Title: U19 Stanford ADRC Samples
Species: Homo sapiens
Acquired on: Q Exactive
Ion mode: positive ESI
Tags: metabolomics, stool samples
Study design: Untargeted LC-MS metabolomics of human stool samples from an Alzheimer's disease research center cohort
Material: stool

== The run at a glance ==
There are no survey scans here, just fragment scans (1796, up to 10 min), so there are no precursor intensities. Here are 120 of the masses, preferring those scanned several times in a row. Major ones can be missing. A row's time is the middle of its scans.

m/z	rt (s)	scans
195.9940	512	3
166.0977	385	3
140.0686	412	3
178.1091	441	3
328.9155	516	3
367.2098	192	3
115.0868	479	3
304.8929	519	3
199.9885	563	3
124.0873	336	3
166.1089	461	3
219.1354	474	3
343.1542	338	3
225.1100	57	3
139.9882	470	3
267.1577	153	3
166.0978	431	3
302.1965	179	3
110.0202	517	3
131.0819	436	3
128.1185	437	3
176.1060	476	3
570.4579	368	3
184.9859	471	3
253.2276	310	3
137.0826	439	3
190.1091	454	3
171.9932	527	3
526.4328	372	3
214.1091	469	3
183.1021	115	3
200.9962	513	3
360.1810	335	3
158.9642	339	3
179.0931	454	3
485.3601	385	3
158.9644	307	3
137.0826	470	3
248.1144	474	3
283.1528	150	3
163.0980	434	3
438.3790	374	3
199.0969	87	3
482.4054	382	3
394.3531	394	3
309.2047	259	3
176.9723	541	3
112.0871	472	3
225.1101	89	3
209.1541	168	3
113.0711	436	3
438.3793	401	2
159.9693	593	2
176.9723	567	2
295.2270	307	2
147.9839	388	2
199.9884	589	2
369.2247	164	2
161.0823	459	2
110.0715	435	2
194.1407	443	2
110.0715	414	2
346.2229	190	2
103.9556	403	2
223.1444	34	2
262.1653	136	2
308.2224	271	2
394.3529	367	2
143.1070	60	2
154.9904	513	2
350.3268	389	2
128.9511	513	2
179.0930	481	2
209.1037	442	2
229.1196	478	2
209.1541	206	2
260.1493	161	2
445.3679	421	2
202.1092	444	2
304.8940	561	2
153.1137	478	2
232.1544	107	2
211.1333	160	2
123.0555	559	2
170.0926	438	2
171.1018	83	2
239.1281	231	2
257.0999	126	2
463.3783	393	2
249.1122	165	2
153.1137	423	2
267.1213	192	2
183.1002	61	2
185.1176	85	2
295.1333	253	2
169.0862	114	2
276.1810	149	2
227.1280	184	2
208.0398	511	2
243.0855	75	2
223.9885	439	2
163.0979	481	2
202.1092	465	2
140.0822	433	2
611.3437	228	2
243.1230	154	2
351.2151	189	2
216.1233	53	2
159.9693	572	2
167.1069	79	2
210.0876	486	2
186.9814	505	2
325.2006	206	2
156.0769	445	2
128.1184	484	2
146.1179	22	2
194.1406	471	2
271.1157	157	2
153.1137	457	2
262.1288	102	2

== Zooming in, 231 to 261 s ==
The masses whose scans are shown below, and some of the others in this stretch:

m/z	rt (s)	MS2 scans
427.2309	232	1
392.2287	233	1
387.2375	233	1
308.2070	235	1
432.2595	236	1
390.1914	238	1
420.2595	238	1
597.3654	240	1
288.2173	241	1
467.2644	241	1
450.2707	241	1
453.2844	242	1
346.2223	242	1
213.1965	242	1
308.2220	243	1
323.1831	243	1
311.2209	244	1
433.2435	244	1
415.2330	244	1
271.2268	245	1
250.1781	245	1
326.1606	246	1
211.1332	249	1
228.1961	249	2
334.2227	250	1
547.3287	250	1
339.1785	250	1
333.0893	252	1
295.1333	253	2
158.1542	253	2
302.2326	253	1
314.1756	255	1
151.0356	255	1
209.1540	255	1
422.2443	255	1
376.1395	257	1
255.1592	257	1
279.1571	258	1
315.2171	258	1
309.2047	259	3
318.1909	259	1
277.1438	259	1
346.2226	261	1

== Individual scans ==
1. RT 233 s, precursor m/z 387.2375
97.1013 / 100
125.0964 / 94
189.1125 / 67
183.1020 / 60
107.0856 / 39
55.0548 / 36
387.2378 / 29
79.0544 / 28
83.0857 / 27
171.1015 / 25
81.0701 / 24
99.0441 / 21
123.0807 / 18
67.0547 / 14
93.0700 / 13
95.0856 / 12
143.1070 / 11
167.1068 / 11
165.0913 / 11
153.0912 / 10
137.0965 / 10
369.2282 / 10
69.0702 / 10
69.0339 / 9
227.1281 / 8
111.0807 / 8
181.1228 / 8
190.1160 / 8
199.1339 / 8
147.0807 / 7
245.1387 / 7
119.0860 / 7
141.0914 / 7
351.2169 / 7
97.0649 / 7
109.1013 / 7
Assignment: Composition C20H35O7+; not identified further. Estimated probability 1.00.
Annotated peaks: 55.0548 C4H7+; 67.0547 C5H7+; 69.0339 C4H5O+; 69.0702 C5H9+; 79.0544 C6H7+; 81.0701 C6H9+; 83.0857 C6H11+; 93.0700 C7H9+; 95.0856 C7H11+; 97.0649 C6H9O+; 97.1013 C7H13+; 99.0441 C5H7O2+; 107.0856 C8H11+; 109.1013 C8H13+; 111.0807 C7H11O+; 119.0860 C9H11+; 123.0807 C8H11O+; 125.0964 C8H13O+; 137.0965 C9H13O+; 141.0914 C8H13O2+; 143.1070 C8H15O2+; 147.0807 C10H11O+; 153.0912 C9H13O2+; 165.0913 C10H13O2+; 167.1068 C10H15O2+; 171.1015 C9H15O3+; 181.1228 C11H17O2+; 183.1020 C10H15O3+; 189.1125 C9H17O4+; 199.1339 C11H19O3+; 227.1281 C12H19O4+; 245.1387 C12H21O5+; 351.2169 C20H31O5+ (2 H2O lost); 369.2282 C20H33O6+ (H2O lost); 387.2378 C20H35O7+ (precursor)

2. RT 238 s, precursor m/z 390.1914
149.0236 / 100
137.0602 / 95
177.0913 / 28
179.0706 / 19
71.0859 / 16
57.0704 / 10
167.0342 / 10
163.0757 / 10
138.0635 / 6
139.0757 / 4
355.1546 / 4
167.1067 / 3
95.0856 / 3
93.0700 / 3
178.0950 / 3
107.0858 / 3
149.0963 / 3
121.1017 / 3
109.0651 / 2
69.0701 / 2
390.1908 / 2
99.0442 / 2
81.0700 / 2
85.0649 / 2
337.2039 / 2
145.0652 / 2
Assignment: Tentatively Tetrahydrocurcumin, COc1cc(CCC(=O)CC(=O)CCc2ccc(O)c(OC)c2)ccc1O or a related isomer (C21H24O6, [M+NH4]+). Estimated probability 0.61.
Annotated peaks: 57.0704 C4H9+; 71.0859 C5H11+; 137.0602 C8H9O2+; 139.0757 C8H11O2+; 149.0236 C8H5O3+; 163.0757 C10H11O2+; 167.0342 C8H7O4+; 177.0913 C11H13O2+; 179.0706 C10H11O3+; 390.1908 C21H28NO6+ (precursor)
Possible structures for C21H24O6 [M+NH4]+ (probability): 0.47 Tetrahydrocurcumin, COc1cc(CCC(=O)CC(=O)CCc2ccc(O)c(OC)c2)ccc1O; 0.06 COc1ccc(CCC(=O)CC(=O)CCc2ccc(O)c(OC)c2)cc1O; 0.06 5-hydroxy-1,7-bis(3-hydroxy-4-methoxyphenyl)hept-4-en-3-one, COc1ccc(CCC(=O)C=C(O)CCc2ccc(OC)c(O)c2)cc1O; 0.41 something else

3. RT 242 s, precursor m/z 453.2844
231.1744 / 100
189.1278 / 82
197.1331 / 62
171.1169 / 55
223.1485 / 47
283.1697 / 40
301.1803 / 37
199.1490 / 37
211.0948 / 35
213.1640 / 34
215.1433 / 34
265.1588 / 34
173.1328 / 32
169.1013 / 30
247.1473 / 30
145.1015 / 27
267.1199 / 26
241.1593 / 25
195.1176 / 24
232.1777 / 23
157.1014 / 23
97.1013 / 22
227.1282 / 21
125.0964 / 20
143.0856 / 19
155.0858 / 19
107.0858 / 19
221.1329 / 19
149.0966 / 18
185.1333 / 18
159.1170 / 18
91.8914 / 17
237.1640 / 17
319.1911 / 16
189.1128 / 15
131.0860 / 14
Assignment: Likely formula C25H40O7 ([M+H]+, ion C25H41O7+). Estimated probability 0.94.
Annotated peaks: 97.1013 C7H13+; 107.0858 C8H11+; 125.0964 C8H13O+; 131.0860 C10H11+; 143.0856 C11H11+; 145.1015 C11H13+; 149.0966 C10H13O+; 155.0858 C12H11+; 157.1014 C12H13+; 159.1170 C12H15+; 169.1013 C13H13+; 171.1169 C13H15+; 173.1328 C13H17+; 185.1333 C14H17+; 189.1128 C9H17O4+; 189.1278 C13H17O+; 195.1176 C15H15+; 197.1331 C15H17+; 199.1490 C15H19+; 213.1640 C16H21+; 215.1433 C15H19O+; 221.1329 C17H17+; 223.1485 C17H19+; 227.1282 C12H19O4+; 231.1744 C16H23O+; 237.1640 C18H21+; 241.1593 C17H21O+; 319.1911 C19H27O4+
Possible structures for C25H40O7 [M+H]+ (probability): 0.19 CCC(C)(C)C(=O)OC1CC(CO)C=C2C=CC(C)C(CCC(O)CC(O)CC(=O)O)C21; 0.09 CCC(C)(C)C(=O)OC1CC(C)C(O)C2=CC(O)C(C)C(CCC3CC(O)CC(=O)O3)C21; 0.72 something else

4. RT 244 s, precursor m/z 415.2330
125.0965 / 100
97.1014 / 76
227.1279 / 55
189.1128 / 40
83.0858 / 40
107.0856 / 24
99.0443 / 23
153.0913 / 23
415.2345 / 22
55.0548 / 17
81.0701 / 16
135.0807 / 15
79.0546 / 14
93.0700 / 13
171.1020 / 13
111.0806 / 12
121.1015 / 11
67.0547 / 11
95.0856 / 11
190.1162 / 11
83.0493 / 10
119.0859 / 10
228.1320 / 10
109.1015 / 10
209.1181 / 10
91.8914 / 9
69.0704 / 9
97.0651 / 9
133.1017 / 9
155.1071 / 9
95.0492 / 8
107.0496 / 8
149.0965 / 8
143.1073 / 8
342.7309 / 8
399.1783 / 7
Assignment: Composition C21H35O8+; not identified further. Estimated probability 0.94.
Annotated peaks: 55.0548 C4H7+; 67.0547 C5H7+; 69.0704 C5H9+; 79.0546 C6H7+; 81.0701 C6H9+; 83.0493 C5H7O+; 83.0858 C6H11+; 93.0700 C7H9+; 95.0492 C6H7O+; 95.0856 C7H11+; 97.0651 C6H9O+; 97.1014 C7H13+; 99.0443 C5H7O2+; 107.0496 C7H7O+; 107.0856 C8H11+; 109.1015 C8H13+; 111.0806 C7H11O+; 119.0859 C9H11+; 121.1015 C9H13+; 125.0965 C8H13O+; 133.1017 C10H13+; 135.0807 C9H11O+; 143.1073 C8H15O2+; 149.0965 C10H13O+; 153.0913 C9H13O2+; 155.1071 C9H15O2+; 171.1020 C9H15O3+; 189.1128 C9H17O4+; 209.1181 C12H17O3+; 227.1279 C12H19O4+; 415.2345 C21H35O8+ (precursor)

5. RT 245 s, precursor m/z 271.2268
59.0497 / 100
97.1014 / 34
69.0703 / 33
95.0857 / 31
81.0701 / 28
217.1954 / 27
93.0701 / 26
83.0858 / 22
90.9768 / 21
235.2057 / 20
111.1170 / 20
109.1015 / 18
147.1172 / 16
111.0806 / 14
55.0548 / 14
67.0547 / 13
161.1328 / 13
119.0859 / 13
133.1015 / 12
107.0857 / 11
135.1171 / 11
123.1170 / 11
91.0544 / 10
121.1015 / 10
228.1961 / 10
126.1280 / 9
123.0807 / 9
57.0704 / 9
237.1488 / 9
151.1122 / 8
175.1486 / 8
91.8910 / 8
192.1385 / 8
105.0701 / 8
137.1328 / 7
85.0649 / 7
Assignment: Likely formula C16H30O3 ([M+H]+, ion C16H31O3+). Estimated probability 0.84.
Annotated peaks: 55.0548 C4H7+; 57.0704 C4H9+; 59.0497 C3H7O+; 67.0547 C5H7+; 69.0703 C5H9+; 81.0701 C6H9+; 83.0858 C6H11+; 85.0649 C5H9O+; 91.0544 C7H7+; 93.0701 C7H9+; 95.0857 C7H11+; 97.1014 C7H13+; 105.0701 C8H9+; 107.0857 C8H11+; 109.1015 C8H13+; 111.0806 C7H11O+; 111.1170 C8H15+; 119.0859 C9H11+; 121.1015 C9H13+; 123.0807 C8H11O+; 123.1170 C9H15+; 133.1015 C10H13+; 135.1171 C10H15+; 137.1328 C10H17+; 147.1172 C11H15+; 175.1486 C13H19+; 217.1954 C16H25+ (3 H2O lost); 235.2057 C16H27O+ (2 H2O lost)

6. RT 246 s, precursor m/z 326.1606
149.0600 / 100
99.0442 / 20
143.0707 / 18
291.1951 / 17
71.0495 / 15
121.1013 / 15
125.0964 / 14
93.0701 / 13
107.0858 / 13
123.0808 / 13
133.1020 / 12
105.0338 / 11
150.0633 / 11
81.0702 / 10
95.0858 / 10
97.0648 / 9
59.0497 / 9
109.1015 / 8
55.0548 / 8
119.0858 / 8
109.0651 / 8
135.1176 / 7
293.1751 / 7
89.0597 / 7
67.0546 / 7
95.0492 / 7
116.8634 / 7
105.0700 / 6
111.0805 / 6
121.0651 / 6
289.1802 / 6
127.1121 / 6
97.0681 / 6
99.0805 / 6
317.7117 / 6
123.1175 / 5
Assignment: Likely formula C16H20O6 ([M+NH4]+, ion C16H24NO6+). Estimated probability 0.95. Likely class: Benzene and substituted derivatives.
Annotated peaks: 55.0548 C4H7+; 59.0497 C3H7O+; 67.0546 C5H7+; 71.0495 C4H7O+; 81.0702 C6H9+; 89.0597 C4H9O2+; 93.0701 C7H9+; 95.0492 C6H7O+; 95.0858 C7H11+; 97.0648 C6H9O+; 99.0442 C5H7O2+; 99.0805 C6H11O+; 105.0338 C7H5O+; 105.0700 C8H9+; 107.0858 C8H11+; 109.0651 C7H9O+; 109.1015 C8H13+; 111.0805 C7H11O+; 119.0858 C9H11+; 121.0651 C8H9O+; 121.1013 C9H13+; 123.0808 C8H11O+; 123.1175 C9H15+; 125.0964 C8H13O+; 127.1121 C8H15O+; 133.1020 C10H13+; 135.1176 C10H15+; 143.0707 C7H11O3+; 149.0600 C9H9O2+
Possible structures for C16H20O6 [M+NH4]+ (probability): 0.14 CC(=O)CCC(=O)OCCOCCOC(=O)c1ccccc1 (in silico); 0.86 something else

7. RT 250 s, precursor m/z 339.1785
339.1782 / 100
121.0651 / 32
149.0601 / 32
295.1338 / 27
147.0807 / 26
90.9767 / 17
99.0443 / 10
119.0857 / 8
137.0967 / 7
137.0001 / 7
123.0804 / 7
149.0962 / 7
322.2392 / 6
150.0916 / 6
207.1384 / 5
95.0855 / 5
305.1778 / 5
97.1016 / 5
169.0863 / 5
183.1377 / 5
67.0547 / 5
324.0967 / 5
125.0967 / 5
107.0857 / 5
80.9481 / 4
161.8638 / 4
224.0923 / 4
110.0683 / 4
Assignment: Likely formula C16H28O6 ([M+Na]+, ion C16H28NaO6+). Another ion of the same compound would help confirm this. Estimated probability 0.92.
Annotated peaks: 67.0547 C5H7+; 95.0855 C7H11+; 97.1016 C7H13+; 99.0443 C5H7O2+; 107.0857 C8H11+; 119.0857 C9H11+; 121.0651 C8H9O+; 123.0804 C8H11O+; 125.0967 C8H13O+; 137.0967 C9H13O+; 147.0807 C10H11O+; 149.0601 C9H9O2+; 149.0962 C10H13O+; 169.0863 C9H13O3+; 183.1377 C11H19O2+; 207.1384 C13H19O2+; 339.1782 C16H28NaO6+ (precursor)

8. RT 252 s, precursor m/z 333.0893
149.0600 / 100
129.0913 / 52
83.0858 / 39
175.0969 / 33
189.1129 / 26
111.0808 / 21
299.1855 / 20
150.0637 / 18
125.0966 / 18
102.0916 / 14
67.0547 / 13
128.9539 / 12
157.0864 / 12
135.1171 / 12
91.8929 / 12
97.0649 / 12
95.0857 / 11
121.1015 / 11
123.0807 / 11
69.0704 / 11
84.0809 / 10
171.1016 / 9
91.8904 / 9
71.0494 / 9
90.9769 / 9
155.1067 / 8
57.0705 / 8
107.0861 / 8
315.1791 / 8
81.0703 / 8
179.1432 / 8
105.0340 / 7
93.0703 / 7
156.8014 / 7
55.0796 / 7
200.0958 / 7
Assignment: Formula candidates: C16H17N2O4S+ 0.09. Low-mass fragments fit 135.1171 C10H15+, 129.0913 C7H13O2+, 125.0966 C8H13O+, 123.0807 C8H11O+, 121.1015 C9H13+, 111.0808 C7H11O+, 107.0861 C8H11+, 102.0916 C5H12NO+, 97.0649 C6H9O+, 95.0857 C7H11+, 93.0703 C7H9+, 84.0809 C5H10N+, 83.0858 C6H11+, 81.0703 C6H9+, 71.0494 C4H7O+, 69.0704 C5H9+, 67.0547 C5H7+, 57.0705 C4H9+.

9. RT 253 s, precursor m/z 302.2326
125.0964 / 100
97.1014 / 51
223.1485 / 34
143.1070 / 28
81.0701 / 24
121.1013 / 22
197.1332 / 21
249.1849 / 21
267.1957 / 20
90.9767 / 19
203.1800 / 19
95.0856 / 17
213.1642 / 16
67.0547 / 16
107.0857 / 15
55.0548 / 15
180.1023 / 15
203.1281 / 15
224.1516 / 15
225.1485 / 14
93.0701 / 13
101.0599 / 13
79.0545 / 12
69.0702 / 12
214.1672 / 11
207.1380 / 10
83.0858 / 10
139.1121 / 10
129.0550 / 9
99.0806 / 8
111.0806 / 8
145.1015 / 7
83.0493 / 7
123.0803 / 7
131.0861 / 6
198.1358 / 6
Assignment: Likely formula C16H28O4 ([M+NH4]+, ion C16H32NO4+). Estimated probability 0.93.
Annotated peaks: 55.0548 C4H7+; 67.0547 C5H7+; 69.0702 C5H9+; 79.0545 C6H7+; 81.0701 C6H9+; 83.0493 C5H7O+; 83.0858 C6H11+; 93.0701 C7H9+; 95.0856 C7H11+; 97.1014 C7H13+; 99.0806 C6H11O+; 101.0599 C5H9O2+; 107.0857 C8H11+; 111.0806 C7H11O+; 121.1013 C9H13+; 123.0803 C8H11O+; 125.0964 C8H13O+; 129.0550 C6H9O3+; 131.0861 C10H11+; 139.1121 C9H15O+; 143.1070 C8H15O2+; 145.1015 C11H13+; 203.1281 C10H19O4+ (C6H13N lost); 203.1800 C15H23+; 207.1380 C13H19O2+; 213.1642 C16H21+; 225.1485 C13H21O3+; 249.1849 C16H25O2+ (2 H2O + NH3 lost); 267.1957 C16H27O3+ (H2O + NH3 lost)

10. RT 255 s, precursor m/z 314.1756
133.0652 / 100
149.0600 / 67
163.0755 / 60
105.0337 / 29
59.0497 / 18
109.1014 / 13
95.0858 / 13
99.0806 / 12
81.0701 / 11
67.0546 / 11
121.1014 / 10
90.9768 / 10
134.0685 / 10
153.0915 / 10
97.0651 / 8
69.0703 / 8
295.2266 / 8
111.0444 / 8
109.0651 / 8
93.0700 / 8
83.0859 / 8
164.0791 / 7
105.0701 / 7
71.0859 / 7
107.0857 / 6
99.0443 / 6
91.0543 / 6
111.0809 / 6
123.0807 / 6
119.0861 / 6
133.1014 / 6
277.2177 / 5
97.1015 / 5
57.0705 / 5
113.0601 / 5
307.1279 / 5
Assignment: Likely formula C19H20O3 ([M+NH4]+, ion C19H24NO3+). Estimated probability 0.82.
Annotated peaks: 57.0705 C4H9+; 59.0497 C3H7O+; 67.0546 C5H7+; 69.0703 C5H9+; 71.0859 C5H11+; 81.0701 C6H9+; 83.0859 C6H11+; 91.0543 C7H7+; 93.0700 C7H9+; 95.0858 C7H11+; 97.0651 C6H9O+; 97.1015 C7H13+; 99.0443 C5H7O2+; 99.0806 C6H11O+; 105.0337 C7H5O+; 105.0701 C8H9+; 107.0857 C8H11+; 109.0651 C7H9O+; 109.1014 C8H13+; 111.0444 C6H7O2+; 111.0809 C7H11O+; 113.0601 C6H9O2+; 119.0861 C9H11+; 121.1014 C9H13+; 123.0807 C8H11O+; 133.0652 C9H9O+; 133.1014 C10H13+; 149.0600 C9H9O2+; 153.0915 C9H13O2+; 163.0755 C10H11O2+

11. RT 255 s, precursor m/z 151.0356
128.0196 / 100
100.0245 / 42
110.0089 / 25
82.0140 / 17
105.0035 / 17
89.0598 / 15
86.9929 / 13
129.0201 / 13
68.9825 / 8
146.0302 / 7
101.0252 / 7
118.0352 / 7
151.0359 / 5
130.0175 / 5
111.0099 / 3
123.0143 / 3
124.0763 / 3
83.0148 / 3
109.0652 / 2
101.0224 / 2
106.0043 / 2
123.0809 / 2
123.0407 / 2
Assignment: Likely magnesium adduct ion: MgC5H7N2O2+. Estimated probability 0.79.

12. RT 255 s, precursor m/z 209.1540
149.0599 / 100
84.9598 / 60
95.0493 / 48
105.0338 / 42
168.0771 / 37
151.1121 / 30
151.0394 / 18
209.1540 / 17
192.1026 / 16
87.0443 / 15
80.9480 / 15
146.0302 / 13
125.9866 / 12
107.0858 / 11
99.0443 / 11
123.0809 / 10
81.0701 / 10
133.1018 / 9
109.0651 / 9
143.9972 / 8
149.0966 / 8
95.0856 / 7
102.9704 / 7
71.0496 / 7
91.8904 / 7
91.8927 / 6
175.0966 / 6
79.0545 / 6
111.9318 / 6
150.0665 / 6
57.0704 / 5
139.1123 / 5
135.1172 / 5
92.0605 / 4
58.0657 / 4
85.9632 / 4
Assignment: Best ion formula, uncertain: C13H21O2+. Some main peaks are unassigned, so the spectrum may be mixed.

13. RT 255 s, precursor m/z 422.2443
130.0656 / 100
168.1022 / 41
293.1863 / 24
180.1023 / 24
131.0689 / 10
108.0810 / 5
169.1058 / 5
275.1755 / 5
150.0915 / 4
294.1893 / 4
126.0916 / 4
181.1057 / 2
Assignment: Likely formula C25H31N3O3 ([M+H]+, ion C25H32N3O3+). Estimated probability 0.90.
Annotated peaks: 108.0810 C7H10N+; 130.0656 C9H8N+; 150.0915 C9H12NO+; 168.1022 C9H14NO2+; 180.1023 C10H14NO2+; 275.1755 C16H23N2O2+; 293.1863 C16H25N2O3+

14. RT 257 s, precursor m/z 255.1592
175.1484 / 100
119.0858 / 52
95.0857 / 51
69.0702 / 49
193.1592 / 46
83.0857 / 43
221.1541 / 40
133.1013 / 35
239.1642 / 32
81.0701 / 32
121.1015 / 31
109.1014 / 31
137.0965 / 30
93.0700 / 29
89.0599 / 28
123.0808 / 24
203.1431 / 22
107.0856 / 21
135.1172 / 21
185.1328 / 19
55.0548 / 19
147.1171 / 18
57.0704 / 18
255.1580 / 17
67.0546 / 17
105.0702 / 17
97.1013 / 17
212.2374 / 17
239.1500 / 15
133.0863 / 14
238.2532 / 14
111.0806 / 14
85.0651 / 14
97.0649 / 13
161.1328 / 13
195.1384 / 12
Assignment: Best ion formula, uncertain: C14H23O4+. This scan alone may not settle the call. Estimated probability 0.90.
Annotated peaks: 55.0548 C4H7+; 57.0704 C4H9+; 67.0546 C5H7+; 69.0702 C5H9+; 81.0701 C6H9+; 83.0857 C6H11+; 85.0651 C5H9O+; 93.0700 C7H9+; 95.0857 C7H11+; 97.0649 C6H9O+; 97.1013 C7H13+; 105.0702 C8H9+; 107.0856 C8H11+; 109.1014 C8H13+; 111.0806 C7H11O+; 119.0858 C9H11+; 121.1015 C9H13+; 123.0808 C8H11O+; 133.1013 C10H13+; 135.1172 C10H15+; 137.0965 C9H13O+; 147.1171 C11H15+; 161.1328 C12H17+ (C2H6O4 lost); 175.1484 C13H19+ (CH4O4 lost); 193.1592 C13H21O+ (CH2O3 lost); 195.1384 C12H19O2+ (C2H4O2 lost); 255.1580 C14H23O4+ (precursor)

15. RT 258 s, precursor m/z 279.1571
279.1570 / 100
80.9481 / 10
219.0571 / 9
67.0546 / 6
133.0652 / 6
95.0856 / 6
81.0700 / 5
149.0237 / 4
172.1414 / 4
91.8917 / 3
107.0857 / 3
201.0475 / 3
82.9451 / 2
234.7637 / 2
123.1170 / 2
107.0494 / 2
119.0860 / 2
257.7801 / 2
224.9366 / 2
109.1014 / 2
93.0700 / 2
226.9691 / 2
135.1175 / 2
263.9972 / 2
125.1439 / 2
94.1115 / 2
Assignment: Best ion formula, uncertain: C14H24NaO4+. Another ion of the same compound would help confirm this.

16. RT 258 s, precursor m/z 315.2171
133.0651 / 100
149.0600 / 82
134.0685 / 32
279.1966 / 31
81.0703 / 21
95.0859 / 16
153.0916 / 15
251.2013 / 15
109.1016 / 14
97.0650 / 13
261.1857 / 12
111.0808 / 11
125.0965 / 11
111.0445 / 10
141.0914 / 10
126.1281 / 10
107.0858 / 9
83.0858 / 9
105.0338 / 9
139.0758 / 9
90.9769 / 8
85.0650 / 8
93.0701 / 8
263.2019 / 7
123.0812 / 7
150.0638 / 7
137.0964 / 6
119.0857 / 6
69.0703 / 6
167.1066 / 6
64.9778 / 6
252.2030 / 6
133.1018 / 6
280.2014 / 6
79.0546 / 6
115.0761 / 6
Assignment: Composition C17H31O5+; not identified further. Estimated probability 0.98.
Annotated peaks: 69.0703 C5H9+; 79.0546 C6H7+; 81.0703 C6H9+; 83.0858 C6H11+; 85.0650 C5H9O+; 93.0701 C7H9+; 95.0859 C7H11+; 97.0650 C6H9O+; 105.0338 C7H5O+; 107.0858 C8H11+; 109.1016 C8H13+; 111.0445 C6H7O2+; 111.0808 C7H11O+; 115.0761 C6H11O2+; 119.0857 C9H11+; 123.0812 C8H11O+; 125.0965 C8H13O+; 133.0651 C9H9O+; 133.1018 C10H13+; 137.0964 C9H13O+; 139.0758 C8H11O2+; 141.0914 C8H13O2+; 149.0600 C9H9O2+; 153.0916 C9H13O2+; 167.1066 C10H15O2+; 251.2013 C16H27O2+ (CH2O2 + H2O lost); 261.1857 C17H25O2+ (3 H2O lost); 279.1966 C17H27O3+ (2 H2O lost)

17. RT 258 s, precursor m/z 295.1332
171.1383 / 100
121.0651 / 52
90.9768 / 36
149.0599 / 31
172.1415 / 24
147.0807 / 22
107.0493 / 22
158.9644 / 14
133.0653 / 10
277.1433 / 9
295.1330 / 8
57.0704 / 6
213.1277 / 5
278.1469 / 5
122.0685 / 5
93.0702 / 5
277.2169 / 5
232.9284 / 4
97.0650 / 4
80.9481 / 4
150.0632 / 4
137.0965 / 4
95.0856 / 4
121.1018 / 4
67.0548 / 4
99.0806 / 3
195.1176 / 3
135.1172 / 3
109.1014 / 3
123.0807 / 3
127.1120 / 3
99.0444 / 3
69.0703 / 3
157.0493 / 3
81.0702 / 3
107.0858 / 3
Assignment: Composition C19H19O3+; not identified further. This scan alone may not settle the call. Some main peaks are unassigned, so the spectrum may be mixed.

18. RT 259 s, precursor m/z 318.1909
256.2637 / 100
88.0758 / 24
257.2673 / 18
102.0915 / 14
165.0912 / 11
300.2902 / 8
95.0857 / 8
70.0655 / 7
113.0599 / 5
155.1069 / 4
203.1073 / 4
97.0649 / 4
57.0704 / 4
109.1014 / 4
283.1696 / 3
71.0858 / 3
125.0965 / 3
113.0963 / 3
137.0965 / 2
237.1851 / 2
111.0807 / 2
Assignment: Low-mass fragments fit 113.0599 C6H9O2+, 102.0915 C5H12NO+, 95.0857 C7H11+, 88.0758 C4H10NO+, 70.0655 C4H8N+.

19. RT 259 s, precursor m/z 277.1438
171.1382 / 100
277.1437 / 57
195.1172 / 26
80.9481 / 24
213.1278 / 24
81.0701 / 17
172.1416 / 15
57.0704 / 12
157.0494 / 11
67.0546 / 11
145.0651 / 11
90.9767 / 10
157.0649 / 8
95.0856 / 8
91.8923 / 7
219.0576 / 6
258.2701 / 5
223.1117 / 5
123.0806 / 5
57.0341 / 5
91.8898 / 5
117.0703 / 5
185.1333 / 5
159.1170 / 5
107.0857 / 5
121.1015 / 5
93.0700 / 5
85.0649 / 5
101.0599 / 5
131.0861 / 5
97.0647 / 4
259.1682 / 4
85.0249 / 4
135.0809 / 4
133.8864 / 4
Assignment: Likely formula C16H20O4 ([M+H]+, ion C16H21O4+).

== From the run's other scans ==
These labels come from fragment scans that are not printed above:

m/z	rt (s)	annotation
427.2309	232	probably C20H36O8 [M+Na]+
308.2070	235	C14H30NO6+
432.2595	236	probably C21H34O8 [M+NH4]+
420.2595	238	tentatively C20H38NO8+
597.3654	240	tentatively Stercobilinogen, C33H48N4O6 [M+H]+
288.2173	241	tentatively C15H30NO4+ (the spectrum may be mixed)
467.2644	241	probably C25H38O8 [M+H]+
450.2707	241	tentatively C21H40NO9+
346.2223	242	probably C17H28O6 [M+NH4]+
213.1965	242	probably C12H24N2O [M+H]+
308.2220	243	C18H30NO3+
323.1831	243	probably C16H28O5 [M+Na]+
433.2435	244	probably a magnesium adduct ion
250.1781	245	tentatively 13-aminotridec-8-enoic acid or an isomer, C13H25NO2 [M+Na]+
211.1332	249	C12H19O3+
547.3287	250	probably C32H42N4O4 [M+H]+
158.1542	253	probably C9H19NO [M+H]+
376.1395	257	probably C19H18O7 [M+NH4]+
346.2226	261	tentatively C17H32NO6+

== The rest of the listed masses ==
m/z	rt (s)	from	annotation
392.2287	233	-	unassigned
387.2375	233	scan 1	C20H35O7+
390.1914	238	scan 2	tentatively Tetrahydrocurcumin or an isomer, C21H24O6 [M+NH4]+
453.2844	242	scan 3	probably C25H40O7 [M+H]+
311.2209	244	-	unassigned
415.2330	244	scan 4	C21H35O8+
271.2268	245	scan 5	probably C16H30O3 [M+H]+
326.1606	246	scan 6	probably C16H20O6 [M+NH4]+
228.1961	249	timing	probably [M+H]+ of the molecule that gives 250.1781 (tentatively 13-aminotridec-8-enoic acid or an isomer)
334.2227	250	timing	probably [M+NH4]+ of the molecule that gives 339.1785 (C16H28O6)
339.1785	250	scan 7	probably C16H28O6 [M+Na]+
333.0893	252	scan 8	unassigned
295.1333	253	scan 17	probably C19H19O3+ (the spectrum may be mixed)
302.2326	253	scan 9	probably C16H28O4 [M+NH4]+
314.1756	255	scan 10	probably C19H20O3 [M+NH4]+
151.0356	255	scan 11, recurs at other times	probably a magnesium adduct ion (perhaps background, or a peak's tail)
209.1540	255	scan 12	tentatively C13H21O2+ (the spectrum may be mixed)
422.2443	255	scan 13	probably C25H31N3O3 [M+H]+
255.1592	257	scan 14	tentatively C14H23O4+
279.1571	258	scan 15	tentatively C14H24NaO4+
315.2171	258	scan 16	C17H31O5+
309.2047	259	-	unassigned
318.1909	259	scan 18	unassigned
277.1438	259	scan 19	probably C16H20O4 [M+H]+

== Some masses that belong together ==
- At 245 s, 2 masses probably come from one molecule, tentatively 13-aminotridec-8-enoic acid or an isomer (C13H25NO2): 250.1781 [M+Na]+ and 228.1961 [M+H]+.
- At 250 s, 2 masses probably come from one molecule, C16H28O6: 339.1785 [M+Na]+ and 334.2227 [M+NH4]+.